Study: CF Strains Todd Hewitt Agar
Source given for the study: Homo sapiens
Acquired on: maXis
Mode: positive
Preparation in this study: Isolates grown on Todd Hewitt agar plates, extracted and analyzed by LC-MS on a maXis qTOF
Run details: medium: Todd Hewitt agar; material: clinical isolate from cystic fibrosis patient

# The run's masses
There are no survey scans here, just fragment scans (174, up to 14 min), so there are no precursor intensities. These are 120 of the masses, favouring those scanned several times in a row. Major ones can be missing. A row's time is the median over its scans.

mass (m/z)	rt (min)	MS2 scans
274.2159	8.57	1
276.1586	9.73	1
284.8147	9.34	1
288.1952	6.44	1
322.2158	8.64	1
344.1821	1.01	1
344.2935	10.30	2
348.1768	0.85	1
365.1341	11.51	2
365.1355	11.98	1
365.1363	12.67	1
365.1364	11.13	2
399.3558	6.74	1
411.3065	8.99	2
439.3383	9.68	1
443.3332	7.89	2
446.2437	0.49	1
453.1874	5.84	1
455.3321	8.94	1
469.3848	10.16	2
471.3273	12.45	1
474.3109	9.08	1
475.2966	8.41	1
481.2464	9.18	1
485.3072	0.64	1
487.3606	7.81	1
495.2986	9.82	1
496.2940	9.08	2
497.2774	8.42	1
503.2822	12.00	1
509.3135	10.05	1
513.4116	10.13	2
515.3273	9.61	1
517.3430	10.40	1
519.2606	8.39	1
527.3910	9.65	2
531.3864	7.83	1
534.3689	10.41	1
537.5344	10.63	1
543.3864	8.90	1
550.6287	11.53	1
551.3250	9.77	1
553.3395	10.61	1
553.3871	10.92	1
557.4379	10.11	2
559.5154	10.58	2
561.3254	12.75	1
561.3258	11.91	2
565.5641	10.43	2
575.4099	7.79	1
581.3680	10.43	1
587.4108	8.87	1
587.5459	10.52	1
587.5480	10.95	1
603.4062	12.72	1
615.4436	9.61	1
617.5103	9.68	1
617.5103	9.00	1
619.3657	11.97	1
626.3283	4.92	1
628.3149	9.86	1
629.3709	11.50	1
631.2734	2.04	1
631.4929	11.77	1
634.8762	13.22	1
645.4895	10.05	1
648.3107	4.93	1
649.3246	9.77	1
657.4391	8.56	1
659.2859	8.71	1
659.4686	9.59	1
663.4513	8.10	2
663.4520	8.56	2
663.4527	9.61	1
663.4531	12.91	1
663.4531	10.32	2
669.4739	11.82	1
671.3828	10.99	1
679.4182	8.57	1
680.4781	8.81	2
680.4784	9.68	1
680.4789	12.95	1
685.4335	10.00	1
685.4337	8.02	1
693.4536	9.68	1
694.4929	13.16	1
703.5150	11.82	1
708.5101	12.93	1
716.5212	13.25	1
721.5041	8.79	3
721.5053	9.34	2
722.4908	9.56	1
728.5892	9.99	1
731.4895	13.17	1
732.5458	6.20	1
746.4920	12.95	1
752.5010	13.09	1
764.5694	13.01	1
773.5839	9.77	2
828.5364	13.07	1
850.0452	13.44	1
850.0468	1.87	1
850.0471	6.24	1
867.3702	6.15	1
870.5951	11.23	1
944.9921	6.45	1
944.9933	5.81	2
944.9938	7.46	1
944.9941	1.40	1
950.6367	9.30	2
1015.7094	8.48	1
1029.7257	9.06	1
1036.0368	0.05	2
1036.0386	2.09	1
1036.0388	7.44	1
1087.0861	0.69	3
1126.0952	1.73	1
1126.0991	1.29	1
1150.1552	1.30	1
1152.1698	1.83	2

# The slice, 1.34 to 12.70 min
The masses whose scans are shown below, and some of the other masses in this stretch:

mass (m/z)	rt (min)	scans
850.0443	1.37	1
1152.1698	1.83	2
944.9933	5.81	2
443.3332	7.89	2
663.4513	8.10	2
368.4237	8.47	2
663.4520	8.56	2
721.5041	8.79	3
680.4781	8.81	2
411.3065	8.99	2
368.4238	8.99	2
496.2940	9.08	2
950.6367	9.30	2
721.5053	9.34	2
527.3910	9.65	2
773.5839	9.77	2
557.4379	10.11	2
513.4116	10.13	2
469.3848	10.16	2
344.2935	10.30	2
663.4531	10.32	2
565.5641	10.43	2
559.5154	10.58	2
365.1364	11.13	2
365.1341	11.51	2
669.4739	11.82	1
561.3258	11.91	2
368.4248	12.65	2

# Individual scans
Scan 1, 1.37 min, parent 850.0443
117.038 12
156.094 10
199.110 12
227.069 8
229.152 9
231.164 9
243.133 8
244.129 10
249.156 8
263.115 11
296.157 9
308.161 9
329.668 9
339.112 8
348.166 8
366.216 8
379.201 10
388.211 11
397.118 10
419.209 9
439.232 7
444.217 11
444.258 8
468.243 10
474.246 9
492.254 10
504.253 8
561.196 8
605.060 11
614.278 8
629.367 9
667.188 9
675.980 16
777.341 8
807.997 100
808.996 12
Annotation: Precursor loses C3H6 to 807.997.

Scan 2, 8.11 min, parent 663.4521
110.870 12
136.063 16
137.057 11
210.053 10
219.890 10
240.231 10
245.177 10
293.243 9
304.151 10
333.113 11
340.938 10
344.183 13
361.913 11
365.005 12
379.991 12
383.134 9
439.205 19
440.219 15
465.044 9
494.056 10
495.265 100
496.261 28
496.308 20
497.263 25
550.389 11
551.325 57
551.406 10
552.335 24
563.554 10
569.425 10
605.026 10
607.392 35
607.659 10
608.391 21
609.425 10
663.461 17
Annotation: C42H64O4P+; most likely C42H63O4P as [M+H]+. No structure assigned. Confidence 0.82. Class: Organic phosphoric acids and derivatives.
Peak formulas, by exact mass: 607.392: C38H56O4P+ loss of C4H8; 551.325: C34H48O4P+; 495.265: C30H40O4P+; 439.205: C26H32O4P+
Chance of each structure for C42H63O4P [M+H]+: Tris(2,4-di-tert-butylphenyl)phosphate, CC(C)(C)c1ccc(OP(=O)(Oc2ccc(C(C)(C)C)cc2C(C)(C)C)Oc2ccc(C(C)(C)C)cc2C(C)(C)C)c(C(C)(C)C)c1 (43%); tris(2,6-ditert-butylphenyl) phosphate, CC(C)(C)c1cccc(C(C)(C)C)c1OP(=O)(Oc1c(C(C)(C)C)cccc1C(C)(C)C)Oc1c(C(C)(C)C)cccc1C(C)(C)C (6%); not listed (51%)

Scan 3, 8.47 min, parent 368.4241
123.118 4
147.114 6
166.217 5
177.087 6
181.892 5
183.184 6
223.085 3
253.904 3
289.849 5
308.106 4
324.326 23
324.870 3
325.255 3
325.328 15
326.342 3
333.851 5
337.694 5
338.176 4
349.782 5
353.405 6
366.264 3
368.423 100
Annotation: Tentative composition C25H54N+. This scan alone may not settle the call.

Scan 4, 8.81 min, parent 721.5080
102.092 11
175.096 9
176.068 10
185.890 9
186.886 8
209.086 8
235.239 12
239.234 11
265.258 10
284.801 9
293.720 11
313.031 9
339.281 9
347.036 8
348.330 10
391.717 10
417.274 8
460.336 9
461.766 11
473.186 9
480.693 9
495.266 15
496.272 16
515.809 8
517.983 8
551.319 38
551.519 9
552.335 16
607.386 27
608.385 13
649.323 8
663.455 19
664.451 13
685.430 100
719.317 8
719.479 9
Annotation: Tentative composition C44H70N2O4P+. This ion alone may not settle the call.

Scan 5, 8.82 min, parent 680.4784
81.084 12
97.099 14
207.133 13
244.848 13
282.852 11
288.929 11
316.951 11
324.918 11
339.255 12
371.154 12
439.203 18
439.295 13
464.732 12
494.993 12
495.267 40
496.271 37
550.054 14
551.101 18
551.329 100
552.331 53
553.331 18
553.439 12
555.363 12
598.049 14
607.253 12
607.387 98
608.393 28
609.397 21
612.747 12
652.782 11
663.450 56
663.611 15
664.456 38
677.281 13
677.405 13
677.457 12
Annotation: Likely Tris(2,4-di-tert-butylphenyl)phosphate, CC(C)(C)c1ccc(OP(=O)(Oc2ccc(C(C)(C)C)cc2C(C)(C)C)Oc2ccc(C(C)(C)C)cc2C(C)(C)C)c(C(C)(C)C)c1 (C42H63O4P, [M+NH4]+). Confidence 0.79.
Peak formulas, by exact mass: 663.450: C42H64O4P+ loss of NH3; 607.387: C38H56O4P+ loss of C4H11N; 551.329: C34H48O4P+; 495.267: C30H40O4P+; 439.295: C25H44O4P+; 439.203: C26H32O4P+
Chance of each structure for C42H63O4P [M+NH4]+: Tris(2,4-di-tert-butylphenyl)phosphate, CC(C)(C)c1ccc(OP(=O)(Oc2ccc(C(C)(C)C)cc2C(C)(C)C)Oc2ccc(C(C)(C)C)cc2C(C)(C)C)c(C(C)(C)C)c1 (79%); not listed (21%)

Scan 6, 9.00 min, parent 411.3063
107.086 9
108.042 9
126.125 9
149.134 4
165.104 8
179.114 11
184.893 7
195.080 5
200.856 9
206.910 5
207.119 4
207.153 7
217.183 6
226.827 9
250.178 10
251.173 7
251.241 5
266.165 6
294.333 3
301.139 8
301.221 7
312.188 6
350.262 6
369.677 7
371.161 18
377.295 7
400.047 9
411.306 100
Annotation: Tentative composition C22H44NaO5+. This ion alone may not settle the call.

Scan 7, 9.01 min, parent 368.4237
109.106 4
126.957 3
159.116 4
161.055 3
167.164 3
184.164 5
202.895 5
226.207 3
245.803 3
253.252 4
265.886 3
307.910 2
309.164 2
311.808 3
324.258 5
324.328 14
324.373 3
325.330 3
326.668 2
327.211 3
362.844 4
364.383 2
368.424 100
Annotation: Tentative composition C25H54N+. This scan alone may not settle the call.

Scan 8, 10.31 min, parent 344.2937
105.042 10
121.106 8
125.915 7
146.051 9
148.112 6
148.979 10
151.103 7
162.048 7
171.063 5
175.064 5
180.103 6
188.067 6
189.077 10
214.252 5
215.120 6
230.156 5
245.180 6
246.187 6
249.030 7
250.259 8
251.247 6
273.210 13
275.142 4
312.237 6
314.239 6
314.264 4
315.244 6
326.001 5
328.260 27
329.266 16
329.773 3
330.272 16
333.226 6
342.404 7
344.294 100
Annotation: Tentative composition C23H38NO+. This scan alone may not settle the call.

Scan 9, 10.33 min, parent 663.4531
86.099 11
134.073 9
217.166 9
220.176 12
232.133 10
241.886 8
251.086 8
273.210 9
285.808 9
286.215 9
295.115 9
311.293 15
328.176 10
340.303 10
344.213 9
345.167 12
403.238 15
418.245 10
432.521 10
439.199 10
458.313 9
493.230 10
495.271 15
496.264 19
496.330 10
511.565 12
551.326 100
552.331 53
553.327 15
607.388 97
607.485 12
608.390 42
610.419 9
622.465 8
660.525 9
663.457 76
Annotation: C42H64O4P+; most likely C42H63O4P as [M+H]+. No structure assigned. Confidence 0.83. Class: Organic phosphoric acids and derivatives.
Peak formulas, by exact mass: 663.457: C42H64O4P+ (precursor); 607.388: C38H56O4P+ loss of C4H8; 551.326: C34H48O4P+; 439.199: C26H32O4P+; 403.238: C24H36O3P+; 251.086: C20H11+
Chance of each structure for C42H63O4P [M+H]+: Tris(2,4-di-tert-butylphenyl)phosphate, CC(C)(C)c1ccc(OP(=O)(Oc2ccc(C(C)(C)C)cc2C(C)(C)C)Oc2ccc(C(C)(C)C)cc2C(C)(C)C)c(C(C)(C)C)c1 (43%); tris(2,6-ditert-butylphenyl) phosphate, CC(C)(C)c1cccc(C(C)(C)C)c1OP(=O)(Oc1c(C(C)(C)C)cccc1C(C)(C)C)Oc1c(C(C)(C)C)cccc1C(C)(C)C (3%); not listed (54%)

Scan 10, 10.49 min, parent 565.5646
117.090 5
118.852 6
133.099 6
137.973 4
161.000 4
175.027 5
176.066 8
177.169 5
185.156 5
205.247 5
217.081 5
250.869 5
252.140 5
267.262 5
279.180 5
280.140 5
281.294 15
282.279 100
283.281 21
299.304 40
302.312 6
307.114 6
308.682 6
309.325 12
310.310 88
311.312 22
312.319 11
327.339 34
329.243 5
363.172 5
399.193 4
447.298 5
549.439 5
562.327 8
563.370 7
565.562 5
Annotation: Likely N-[2-(hexadecanoylamino)ethyl]octadecanamide, CCCCCCCCCCCCCCCCCC(=O)NCCNC(=O)CCCCCCCCCCCCCCC or a close isomer (C36H72N2O2, [M+H]+). Confidence 0.72. Class: Fatty Acyls. This scan alone may not settle the call.
Peak formulas, by exact mass: 565.562: C36H73N2O2+ (precursor); 310.310: C20H40NO+; 309.325: C20H41N2+; 299.304: C18H39N2O+; 282.279: C18H36NO+; 281.294: C18H37N2+; 117.090: C6H13O2+

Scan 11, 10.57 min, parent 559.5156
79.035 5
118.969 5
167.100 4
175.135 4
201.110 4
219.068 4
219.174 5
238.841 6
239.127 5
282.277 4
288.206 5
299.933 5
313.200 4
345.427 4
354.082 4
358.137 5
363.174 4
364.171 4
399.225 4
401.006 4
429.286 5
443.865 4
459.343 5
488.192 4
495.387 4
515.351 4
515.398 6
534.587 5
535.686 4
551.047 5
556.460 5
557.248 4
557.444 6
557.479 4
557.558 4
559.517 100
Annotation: Tentative composition C34H68N2NaO2+. This ion alone may not settle the call.

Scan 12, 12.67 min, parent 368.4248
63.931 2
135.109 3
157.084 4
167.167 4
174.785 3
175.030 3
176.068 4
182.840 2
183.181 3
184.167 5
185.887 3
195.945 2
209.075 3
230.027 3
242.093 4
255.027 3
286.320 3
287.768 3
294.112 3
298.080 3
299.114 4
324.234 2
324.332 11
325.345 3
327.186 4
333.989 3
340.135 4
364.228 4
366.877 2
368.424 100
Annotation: Tentative composition C25H54N+.

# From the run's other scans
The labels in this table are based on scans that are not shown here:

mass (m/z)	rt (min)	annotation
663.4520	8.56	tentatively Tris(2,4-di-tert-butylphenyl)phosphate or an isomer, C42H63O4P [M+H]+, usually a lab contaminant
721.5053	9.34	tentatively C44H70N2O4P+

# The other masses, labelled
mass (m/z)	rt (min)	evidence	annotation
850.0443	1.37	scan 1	not assigned
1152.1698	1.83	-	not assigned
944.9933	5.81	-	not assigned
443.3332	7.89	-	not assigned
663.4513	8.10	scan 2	probably C42H63O4P [M+H]+
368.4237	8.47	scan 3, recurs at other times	tentatively C25H54N+ (perhaps background, or a peak's tail)
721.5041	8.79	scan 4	tentatively C44H70N2O4P+
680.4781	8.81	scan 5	likely Tris(2,4-di-tert-butylphenyl)phosphate, C42H63O4P [M+NH4]+, usually a lab contaminant
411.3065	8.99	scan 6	tentatively C22H44NaO5+
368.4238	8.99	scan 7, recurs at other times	tentatively C25H54N+ (perhaps background, or a peak's tail)
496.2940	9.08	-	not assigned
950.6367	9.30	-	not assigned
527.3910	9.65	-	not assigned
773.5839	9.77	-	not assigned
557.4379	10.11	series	probably an ethoxylated polymer, one of a series 44.026 Da apart in neutral mass
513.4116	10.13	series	probably an ethoxylated polymer, one of a series 44.026 Da apart in neutral mass
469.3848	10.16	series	probably an ethoxylated polymer, one of a series 44.026 Da apart in neutral mass
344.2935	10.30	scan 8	tentatively C23H38NO+
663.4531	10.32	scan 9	probably C42H63O4P [M+H]+
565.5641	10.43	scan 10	likely N-[2-(hexadecanoylamino)ethyl]octadecanamide or an isomer, C36H72N2O2 [M+H]+, usually a lab contaminant
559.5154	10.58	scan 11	tentatively C34H68N2NaO2+
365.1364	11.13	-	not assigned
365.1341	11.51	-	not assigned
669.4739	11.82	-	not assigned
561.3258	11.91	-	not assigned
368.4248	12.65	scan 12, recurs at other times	tentatively C25H54N+ (perhaps background, or a peak's tail)